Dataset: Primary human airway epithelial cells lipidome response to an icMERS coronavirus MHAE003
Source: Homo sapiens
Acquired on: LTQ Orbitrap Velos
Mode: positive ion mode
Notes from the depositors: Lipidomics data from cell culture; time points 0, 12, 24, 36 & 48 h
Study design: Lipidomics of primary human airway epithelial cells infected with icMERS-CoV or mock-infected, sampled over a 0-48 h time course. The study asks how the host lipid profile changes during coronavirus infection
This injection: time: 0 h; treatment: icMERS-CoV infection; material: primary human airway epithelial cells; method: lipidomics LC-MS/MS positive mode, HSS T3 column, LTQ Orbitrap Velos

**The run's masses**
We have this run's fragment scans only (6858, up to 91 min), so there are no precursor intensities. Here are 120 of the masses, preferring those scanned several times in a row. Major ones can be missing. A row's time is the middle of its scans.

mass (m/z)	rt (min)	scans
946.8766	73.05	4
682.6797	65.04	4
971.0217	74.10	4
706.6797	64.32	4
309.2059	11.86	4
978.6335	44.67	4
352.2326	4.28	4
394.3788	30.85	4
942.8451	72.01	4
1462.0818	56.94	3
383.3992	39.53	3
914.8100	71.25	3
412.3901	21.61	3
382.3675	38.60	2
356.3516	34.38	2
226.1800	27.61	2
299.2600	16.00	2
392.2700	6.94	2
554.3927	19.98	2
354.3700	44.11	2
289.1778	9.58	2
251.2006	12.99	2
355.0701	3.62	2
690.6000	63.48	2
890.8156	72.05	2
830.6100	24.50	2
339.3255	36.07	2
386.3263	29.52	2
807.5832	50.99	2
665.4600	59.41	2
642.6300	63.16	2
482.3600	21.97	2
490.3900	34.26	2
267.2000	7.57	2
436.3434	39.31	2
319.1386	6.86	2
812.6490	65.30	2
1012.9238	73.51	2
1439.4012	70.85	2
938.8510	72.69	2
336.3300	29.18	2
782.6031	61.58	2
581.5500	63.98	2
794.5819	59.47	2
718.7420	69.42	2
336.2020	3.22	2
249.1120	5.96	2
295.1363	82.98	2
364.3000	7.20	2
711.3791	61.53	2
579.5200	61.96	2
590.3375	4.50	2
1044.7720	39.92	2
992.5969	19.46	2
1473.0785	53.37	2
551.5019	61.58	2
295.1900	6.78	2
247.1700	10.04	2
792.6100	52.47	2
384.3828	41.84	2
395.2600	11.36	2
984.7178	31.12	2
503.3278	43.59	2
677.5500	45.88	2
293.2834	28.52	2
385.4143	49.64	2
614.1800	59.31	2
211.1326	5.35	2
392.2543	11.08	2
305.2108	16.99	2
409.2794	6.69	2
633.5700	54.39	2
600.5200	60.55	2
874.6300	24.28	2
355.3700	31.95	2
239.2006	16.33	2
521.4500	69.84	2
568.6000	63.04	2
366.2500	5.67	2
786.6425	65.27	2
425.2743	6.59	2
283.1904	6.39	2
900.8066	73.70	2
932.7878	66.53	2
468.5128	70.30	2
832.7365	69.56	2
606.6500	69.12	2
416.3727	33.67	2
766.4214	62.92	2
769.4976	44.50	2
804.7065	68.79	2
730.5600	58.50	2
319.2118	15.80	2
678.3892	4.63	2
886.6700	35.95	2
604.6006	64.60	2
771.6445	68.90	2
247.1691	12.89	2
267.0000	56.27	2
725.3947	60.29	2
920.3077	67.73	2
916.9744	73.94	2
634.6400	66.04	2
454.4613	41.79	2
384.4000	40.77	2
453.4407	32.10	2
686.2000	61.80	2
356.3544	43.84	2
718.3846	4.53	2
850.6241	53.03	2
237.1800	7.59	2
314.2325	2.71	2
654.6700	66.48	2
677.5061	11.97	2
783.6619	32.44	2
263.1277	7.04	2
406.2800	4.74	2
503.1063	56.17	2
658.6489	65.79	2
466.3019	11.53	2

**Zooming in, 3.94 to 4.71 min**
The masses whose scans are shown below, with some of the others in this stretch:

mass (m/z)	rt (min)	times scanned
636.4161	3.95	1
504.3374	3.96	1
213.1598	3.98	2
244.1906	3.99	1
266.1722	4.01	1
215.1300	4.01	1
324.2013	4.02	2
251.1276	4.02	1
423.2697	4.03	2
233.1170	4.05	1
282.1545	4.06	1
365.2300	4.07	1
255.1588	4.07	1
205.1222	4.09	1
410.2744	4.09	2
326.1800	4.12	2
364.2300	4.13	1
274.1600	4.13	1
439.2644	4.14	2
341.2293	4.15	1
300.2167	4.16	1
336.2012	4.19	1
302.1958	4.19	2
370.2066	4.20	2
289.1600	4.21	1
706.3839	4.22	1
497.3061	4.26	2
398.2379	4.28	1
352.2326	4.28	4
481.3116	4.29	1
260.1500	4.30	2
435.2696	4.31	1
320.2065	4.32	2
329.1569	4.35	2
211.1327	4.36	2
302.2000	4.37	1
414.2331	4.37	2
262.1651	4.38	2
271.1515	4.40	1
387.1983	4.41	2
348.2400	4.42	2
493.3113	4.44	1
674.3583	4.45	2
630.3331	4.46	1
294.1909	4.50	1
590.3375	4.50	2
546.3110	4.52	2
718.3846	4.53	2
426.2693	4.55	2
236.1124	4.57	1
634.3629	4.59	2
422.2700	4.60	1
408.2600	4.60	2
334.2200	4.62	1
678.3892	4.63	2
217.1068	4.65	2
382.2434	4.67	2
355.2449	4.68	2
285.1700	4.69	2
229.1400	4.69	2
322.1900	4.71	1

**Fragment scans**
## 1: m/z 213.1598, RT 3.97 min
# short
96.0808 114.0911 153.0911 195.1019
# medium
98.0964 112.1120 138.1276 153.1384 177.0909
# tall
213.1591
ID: Best ion formula, uncertain: C11H21N2O2+.
Peak formulas, by exact mass: 96.0808 C6H10N+; 98.0964 C6H12N+; 112.1120 C7H14N+; 114.0911 C6H12NO+ (C5H9NO lost); 138.1276 C9H16N+ (C2H5NO2 lost); 153.0911 C9H13O2+ (C2H8N2 lost); 153.1384 C9H17N2+ (C2H4O2 lost); 213.1591 precursor

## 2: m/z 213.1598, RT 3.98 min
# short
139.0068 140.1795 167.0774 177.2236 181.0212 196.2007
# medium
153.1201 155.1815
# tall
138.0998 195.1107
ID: Best ion formula, uncertain: C11H21N2O2+. This scan alone may not settle the call. Some main peaks are unassigned, so the spectrum may be mixed.

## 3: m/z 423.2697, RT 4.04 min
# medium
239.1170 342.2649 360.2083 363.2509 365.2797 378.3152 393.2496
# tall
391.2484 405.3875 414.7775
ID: Neutral losses: C2H4O2 to 363.2509.

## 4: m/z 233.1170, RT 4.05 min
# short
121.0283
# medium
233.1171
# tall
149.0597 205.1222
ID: Ion formula C14H17O3+; adduct and structure open.
Peak formulas, by exact mass: 149.0597 C9H9O2+ (C5H8O lost); 205.1222 C13H17O2+ (CO lost); 233.1171 precursor

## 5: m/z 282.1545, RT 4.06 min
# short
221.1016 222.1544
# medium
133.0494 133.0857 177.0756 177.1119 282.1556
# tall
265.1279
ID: [M+NH4]+ of C11H20O7; best candidate, uncertain: 1,3,6,9,12,15-hexaoxacycloheptadecan-2-one, O=C1OCCOCCOCCOCCOCCO1. Class: Organic carbonic acids and derivatives.
Possible structures for C11H20O7 [M+NH4]+ (probability): 1,3,6,9,12,15-hexaoxacycloheptadecan-2-one, O=C1OCCOCCOCCOCCOCCO1, p=0.69; 1,3,6,9,12,15-hexaoxacycloheptadecan-4-one, O=C1COCCOCCOCCOCCOCO1, p=0.03; other, p=0.28
Peak formulas, by exact mass: 133.0494 C5H9O4+; 133.0857 C6H13O3+; 177.0756 C7H13O5+; 177.1119 C8H17O4+; 265.1279 C11H21O7+ (NH3 lost); 282.1556 precursor

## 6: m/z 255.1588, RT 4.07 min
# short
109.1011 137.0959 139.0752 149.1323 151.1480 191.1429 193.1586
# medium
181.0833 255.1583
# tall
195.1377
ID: Ion formula C14H23O4+; adduct and structure open.
Peak formulas, by exact mass: 109.1011 C8H13+; 137.0959 C9H13O+; 139.0752 C8H11O2+; 149.1323 C11H17+; 151.1480 C11H19+; 191.1429 C13H19O+ (CH2O2 + H2O lost); 193.1586 C13H21O+ (CH2O3 lost); 195.1377 C12H19O2+ (C2H4O2 lost); 255.1583 precursor

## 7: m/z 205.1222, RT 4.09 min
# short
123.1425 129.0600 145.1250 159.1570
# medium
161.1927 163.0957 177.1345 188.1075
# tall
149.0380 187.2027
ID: Best ion formula, uncertain: C13H17O2+. This scan alone may not settle the call. Some main peaks are unassigned, so the spectrum may be mixed.

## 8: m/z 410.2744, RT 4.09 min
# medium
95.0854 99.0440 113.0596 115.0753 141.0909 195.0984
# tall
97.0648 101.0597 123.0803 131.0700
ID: Likely formula C19H36O8 ([M+NH4]+, ion C19H40NO8+).
Peak formulas, by exact mass: 95.0854 C7H11+; 97.0648 C6H9O+; 99.0440 C5H7O2+; 101.0597 C5H9O2+; 113.0596 C6H9O2+; 115.0753 C6H11O2+; 123.0803 C8H11O+; 131.0700 C6H11O3+; 141.0909 C8H13O2+

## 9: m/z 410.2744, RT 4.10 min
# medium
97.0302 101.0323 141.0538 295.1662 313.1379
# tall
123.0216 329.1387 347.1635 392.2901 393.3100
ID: Best ion formula, uncertain: C19H40NO8+. This scan alone may not settle the call. Some main peaks are unassigned, so the spectrum may be mixed.

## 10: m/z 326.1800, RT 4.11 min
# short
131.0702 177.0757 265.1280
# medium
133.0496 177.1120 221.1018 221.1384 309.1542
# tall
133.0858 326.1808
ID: [M+NH4]+ of C13H24O8; best candidate, uncertain: 1,3,6,9,12,15,18-heptaoxacycloicosan-2-one, O=C1OCCOCCOCCOCCOCCOCCO1.
Possible structures for C13H24O8 [M+NH4]+ (probability): 1,3,6,9,12,15,18-heptaoxacycloicosan-2-one, O=C1OCCOCCOCCOCCOCCOCCO1, p=0.70; 1,4,7,10,13,16-hexaoxacyclooctadecane-2-carboxylic acid, O=C(O)C1COCCOCCOCCOCCOCCO1, p=0.05; other, p=0.25
Peak formulas, by exact mass: 133.0496 C5H9O4+; 133.0858 C6H13O3+; 177.0757 C7H13O5+; 177.1120 C8H17O4+; 221.1018 C9H17O6+; 221.1384 C10H21O5+; 309.1542 C13H25O8+ (NH3 lost); 326.1808 precursor

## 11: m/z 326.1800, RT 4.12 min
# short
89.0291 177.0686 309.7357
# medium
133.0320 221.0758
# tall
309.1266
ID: Ion formula C13H28NO8+; adduct and structure open. This scan alone may not settle the call. Some main peaks are unassigned, so the spectrum may be mixed.

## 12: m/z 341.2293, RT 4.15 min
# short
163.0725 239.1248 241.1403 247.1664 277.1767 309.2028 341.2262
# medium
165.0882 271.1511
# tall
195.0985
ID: Unassigned.

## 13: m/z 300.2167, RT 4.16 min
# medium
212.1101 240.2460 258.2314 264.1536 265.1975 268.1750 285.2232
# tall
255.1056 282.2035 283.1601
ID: Best ion formula, uncertain: C16H30NO4+. Some main peaks are unassigned, so the spectrum may be mixed.

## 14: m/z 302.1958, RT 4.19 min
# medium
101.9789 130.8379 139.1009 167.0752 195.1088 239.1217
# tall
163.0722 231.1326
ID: Best ion formula, uncertain: C15H28NO5+. This scan alone may not settle the call. Some main peaks are unassigned, so the spectrum may be mixed.

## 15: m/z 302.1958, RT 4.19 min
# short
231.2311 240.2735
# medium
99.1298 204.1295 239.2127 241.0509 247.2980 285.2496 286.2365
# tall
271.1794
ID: Best ion formula, uncertain: C15H28NO5+. This scan alone may not settle the call. Some main peaks are unassigned, so the spectrum may be mixed.

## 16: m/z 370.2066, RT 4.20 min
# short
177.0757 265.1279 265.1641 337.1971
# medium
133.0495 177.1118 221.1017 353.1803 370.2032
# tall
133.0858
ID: Neutral losses: NH3 to 353.1803. Ranked ion formulas (unconfirmed): C15H32NO9+, score 0.76. Top candidate: [M+NH4]+ of C15H28O9. Assuming C15H32NO9+: assigned ions: 353.1803 C15H29O9+, 265.1279 C11H21O7+, 221.1017 C9H17O6+, 177.1118 C8H17O4+, 177.0757 C7H13O5+, 133.0858 C6H13O3+, 133.0495 C5H9O4+.

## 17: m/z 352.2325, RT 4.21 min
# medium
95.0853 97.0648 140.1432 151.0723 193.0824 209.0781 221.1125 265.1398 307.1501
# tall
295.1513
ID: Ion formula C16H34NO7+; adduct and structure open. This scan alone may not settle the call. Some main peaks are unassigned, so the spectrum may be mixed.

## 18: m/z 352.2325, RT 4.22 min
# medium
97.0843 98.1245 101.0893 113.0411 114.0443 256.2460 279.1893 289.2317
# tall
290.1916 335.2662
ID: Ion formula C16H34NO7+; adduct and structure open. This scan alone may not settle the call. Some main peaks are unassigned, so the spectrum may be mixed.

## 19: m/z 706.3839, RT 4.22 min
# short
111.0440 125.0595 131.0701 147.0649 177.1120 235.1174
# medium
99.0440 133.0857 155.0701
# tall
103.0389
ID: Ranked ion formulas (unconfirmed): C30H60NO17+, score 0.67. Top candidate: [M+NH4]+ of C30H56O17. Assuming C30H60NO17+: assigned product ions: 155.0701 C8H11O3+, 147.0649 C6H11O4+, 133.0857 C6H13O3+, 111.0440 C6H7O2+, 103.0389 C4H7O3+, 99.0440 C5H7O2+.

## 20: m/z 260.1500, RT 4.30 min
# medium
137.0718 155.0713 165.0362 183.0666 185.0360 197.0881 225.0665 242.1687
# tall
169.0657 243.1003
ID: Ion formula C12H22NO5+; adduct and structure open. This scan alone may not settle the call. Some main peaks are unassigned, so the spectrum may be mixed.

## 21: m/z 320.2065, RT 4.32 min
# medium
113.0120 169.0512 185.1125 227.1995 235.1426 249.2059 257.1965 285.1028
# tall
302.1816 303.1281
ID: Ion formula C15H30NO6+; adduct and structure open. This scan alone may not settle the call. Some main peaks are unassigned, so the spectrum may be mixed.

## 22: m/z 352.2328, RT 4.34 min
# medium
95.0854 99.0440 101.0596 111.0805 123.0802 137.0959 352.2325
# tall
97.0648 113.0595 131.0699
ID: Likely formula C16H30O7 ([M+NH4]+, ion C16H34NO7+).
Peak formulas, by exact mass: 95.0854 C7H11+; 97.0648 C6H9O+; 99.0440 C5H7O2+; 101.0596 C5H9O2+; 111.0805 C7H11O+; 113.0595 C6H9O2+; 123.0802 C8H11O+; 131.0699 C6H11O3+; 137.0959 C9H13O+; 352.2325 precursor

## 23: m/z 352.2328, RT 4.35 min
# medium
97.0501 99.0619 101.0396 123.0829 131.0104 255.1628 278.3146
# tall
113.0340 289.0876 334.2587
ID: Ion formula C16H34NO7+; adduct and structure open. This scan alone may not settle the call. Some main peaks are unassigned, so the spectrum may be mixed.

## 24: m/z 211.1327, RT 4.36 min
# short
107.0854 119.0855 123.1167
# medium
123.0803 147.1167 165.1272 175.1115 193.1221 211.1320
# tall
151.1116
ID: Likely formula C12H18O3 ([M+H]+, ion C12H19O3+).
Peak formulas, by exact mass: 107.0854 C8H11+; 119.0855 C9H11+ (C3H8O3 lost); 123.0803 C8H11O+ (C4H8O2 lost); 123.1167 C9H15+ (C3H4O3 lost); 147.1167 C11H15+ (CH2O2 + H2O lost); 151.1116 C10H15O+ (C2H4O2 lost); 165.1272 C11H17O+ (CH2O2 lost); 175.1115 C12H15O+ (2 H2O lost); 193.1221 C12H17O2+ (H2O lost); 211.1320 precursor

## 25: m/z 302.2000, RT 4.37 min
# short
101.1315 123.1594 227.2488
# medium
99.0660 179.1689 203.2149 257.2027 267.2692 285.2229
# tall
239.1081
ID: Small ions: 101.1315 C7H17+, 99.0660 C3H7N4+.

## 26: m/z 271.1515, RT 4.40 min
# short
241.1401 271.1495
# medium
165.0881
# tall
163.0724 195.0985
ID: Ranked ion formulas (unconfirmed): C12H24NaO5+, score 0.08.

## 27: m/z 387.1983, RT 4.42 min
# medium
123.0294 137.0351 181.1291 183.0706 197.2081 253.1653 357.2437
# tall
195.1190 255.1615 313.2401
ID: Best ion formula, uncertain: C17H32NaO8+. This scan alone may not settle the call. Some main peaks are unassigned, so the spectrum may be mixed.

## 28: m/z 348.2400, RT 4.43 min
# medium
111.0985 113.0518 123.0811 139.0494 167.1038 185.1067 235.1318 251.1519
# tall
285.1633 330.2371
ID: Small ions: 139.0494 C6H7N2O2+, 123.0811 C8H11O+.

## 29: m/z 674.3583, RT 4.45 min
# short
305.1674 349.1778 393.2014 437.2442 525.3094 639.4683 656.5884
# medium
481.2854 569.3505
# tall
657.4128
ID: Ion formula C29H56NO16+; adduct and structure open. This scan alone may not settle the call. Some main peaks are unassigned, so the spectrum may be mixed.

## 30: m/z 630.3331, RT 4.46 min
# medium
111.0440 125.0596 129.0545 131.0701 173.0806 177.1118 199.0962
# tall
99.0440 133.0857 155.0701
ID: Ranked ion formulas (unconfirmed): C27H52NO15+, score 0.67. Top candidate: [M+NH4]+ of C27H48O15. Assuming C27H52NO15+: fragment formulas: 199.0962 C10H15O4+, 177.1118 C8H17O4+, 173.0806 C8H13O4+, 155.0701 C8H11O3+, 133.0857 C6H13O3+, 131.0701 C6H11O3+, 129.0545 C6H9O3+, 125.0596 C7H9O2+, 111.0440 C6H7O2+, 99.0440 C5H7O2+.

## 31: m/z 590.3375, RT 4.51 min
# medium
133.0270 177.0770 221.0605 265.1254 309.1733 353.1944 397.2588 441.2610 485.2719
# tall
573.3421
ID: Ion formula C25H52NO14+; adduct and structure open. This scan alone may not settle the call. Some main peaks are unassigned, so the spectrum may be mixed.

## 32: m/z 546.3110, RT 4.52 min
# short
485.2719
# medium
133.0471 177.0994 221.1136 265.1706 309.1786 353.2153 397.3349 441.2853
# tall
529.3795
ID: Best ion formula, uncertain: C23H48NO13+. This scan alone may not settle the call. Some main peaks are unassigned, so the spectrum may be mixed.

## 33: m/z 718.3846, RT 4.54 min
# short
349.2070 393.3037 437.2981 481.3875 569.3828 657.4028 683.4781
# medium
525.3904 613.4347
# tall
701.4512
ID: Best ion formula, uncertain: C31H60NO17+. This scan alone may not settle the call. Some main peaks are unassigned, so the spectrum may be mixed.

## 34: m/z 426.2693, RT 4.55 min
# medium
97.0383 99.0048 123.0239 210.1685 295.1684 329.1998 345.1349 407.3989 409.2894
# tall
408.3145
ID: Best ion formula, uncertain: C19H40NO9+. This scan alone may not settle the call. Some main peaks are unassigned, so the spectrum may be mixed.

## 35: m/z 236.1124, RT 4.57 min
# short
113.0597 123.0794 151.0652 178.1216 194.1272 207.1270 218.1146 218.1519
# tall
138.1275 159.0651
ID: Ranked ion formulas (unconfirmed): C9H18NO6+, score 0.31.

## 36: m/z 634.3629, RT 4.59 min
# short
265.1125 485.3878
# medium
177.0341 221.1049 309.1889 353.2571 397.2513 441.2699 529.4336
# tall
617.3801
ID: Ion formula C27H56NO15+; adduct and structure open. This scan alone may not settle the call. Some main peaks are unassigned, so the spectrum may be mixed.

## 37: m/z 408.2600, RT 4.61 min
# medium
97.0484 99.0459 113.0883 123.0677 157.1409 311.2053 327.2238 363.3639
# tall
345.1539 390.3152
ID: Best ion formula, uncertain: C19H38NO8+. This scan alone may not settle the call. Some main peaks are unassigned, so the spectrum may be mixed.

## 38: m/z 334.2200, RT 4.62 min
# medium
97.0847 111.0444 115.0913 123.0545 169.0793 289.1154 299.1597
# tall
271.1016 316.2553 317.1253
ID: Small ions: 111.0444 C6H7O2+.

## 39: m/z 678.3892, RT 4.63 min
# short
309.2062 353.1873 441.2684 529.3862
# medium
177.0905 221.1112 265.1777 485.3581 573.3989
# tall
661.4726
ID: Ion formula C29H60NO16+; adduct and structure open. This scan alone may not settle the call. Some main peaks are unassigned, so the spectrum may be mixed.

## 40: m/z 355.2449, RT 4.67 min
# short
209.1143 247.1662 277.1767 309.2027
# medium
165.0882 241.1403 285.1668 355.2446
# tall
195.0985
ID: Ranked ion formulas (unconfirmed): C18H36NaO5+, score 0.12.

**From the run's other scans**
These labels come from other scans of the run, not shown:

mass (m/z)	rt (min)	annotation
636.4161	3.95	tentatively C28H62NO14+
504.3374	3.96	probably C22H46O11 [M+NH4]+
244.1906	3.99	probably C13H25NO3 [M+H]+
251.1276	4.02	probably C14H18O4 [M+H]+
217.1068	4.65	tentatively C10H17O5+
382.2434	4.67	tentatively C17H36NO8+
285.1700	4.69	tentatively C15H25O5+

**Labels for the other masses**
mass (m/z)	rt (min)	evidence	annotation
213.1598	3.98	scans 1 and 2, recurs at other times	tentatively C11H21N2O2+ (perhaps background, or a peak's tail)
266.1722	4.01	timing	probably [M+Na]+ of the molecule that gives 244.1906 (C13H25NO3)
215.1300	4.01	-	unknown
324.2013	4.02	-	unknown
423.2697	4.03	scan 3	unknown
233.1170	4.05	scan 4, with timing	probably [M+H-H2O]+ of the molecule that gives 251.1276 (C14H18O4)
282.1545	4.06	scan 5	tentatively 1,3,6,9,12,15-hexaoxacycloheptadecan-2-one, C11H20O7 [M+NH4]+, usually a lab contaminant
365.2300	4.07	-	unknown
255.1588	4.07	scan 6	C14H23O4+
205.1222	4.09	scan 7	tentatively C13H17O2+ (the spectrum may be mixed)
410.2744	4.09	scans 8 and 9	probably C19H36O8 [M+NH4]+
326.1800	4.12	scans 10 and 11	tentatively 1,3,6,9,12,15,18-heptaoxacycloicosan-2-one, C13H24O8 [M+NH4]+, usually a lab contaminant
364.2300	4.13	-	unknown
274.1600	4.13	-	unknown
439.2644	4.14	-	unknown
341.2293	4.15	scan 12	unknown
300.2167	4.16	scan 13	tentatively C16H30NO4+ (the spectrum may be mixed)
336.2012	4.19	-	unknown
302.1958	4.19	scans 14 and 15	tentatively C15H28NO5+ (the spectrum may be mixed)
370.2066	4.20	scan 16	unknown
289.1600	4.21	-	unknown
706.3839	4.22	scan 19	unknown
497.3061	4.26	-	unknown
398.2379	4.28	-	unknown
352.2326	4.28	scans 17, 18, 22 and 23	probably C16H30O7 [M+NH4]+
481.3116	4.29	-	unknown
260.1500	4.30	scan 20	probably C12H22NO5+ (the spectrum may be mixed)
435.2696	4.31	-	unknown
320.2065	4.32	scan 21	probably C15H30NO6+ (the spectrum may be mixed)
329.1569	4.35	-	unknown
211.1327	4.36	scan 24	probably C12H18O3 [M+H]+
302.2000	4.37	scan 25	unknown
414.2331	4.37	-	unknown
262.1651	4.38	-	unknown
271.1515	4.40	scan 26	unknown
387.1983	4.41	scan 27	tentatively C17H32NaO8+ (the spectrum may be mixed)
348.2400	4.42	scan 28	unknown
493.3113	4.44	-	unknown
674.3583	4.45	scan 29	probably C29H56NO16+ (the spectrum may be mixed)
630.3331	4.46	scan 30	unknown
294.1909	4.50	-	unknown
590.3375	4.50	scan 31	probably C25H52NO14+ (the spectrum may be mixed)
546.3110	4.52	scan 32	tentatively C23H48NO13+ (the spectrum may be mixed)
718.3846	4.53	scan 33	tentatively C31H60NO17+ (the spectrum may be mixed)
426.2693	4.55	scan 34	tentatively C19H40NO9+ (the spectrum may be mixed)
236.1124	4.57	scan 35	unknown
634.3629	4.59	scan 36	probably C27H56NO15+ (the spectrum may be mixed)
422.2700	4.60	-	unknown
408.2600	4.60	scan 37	tentatively C19H38NO8+ (the spectrum may be mixed)
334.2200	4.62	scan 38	unknown
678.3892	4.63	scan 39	probably C29H60NO16+ (the spectrum may be mixed)
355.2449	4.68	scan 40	unknown
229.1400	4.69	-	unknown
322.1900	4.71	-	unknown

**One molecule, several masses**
- At 3.99 min, 2 masses probably come from one molecule, C13H25NO3: 244.1906 [M+H]+ and 266.1722 [M+Na]+.
- At 4.02 min, 2 masses probably come from one molecule, C14H18O4: 251.1276 [M+H]+ and 233.1170 [M+H-H2O]+.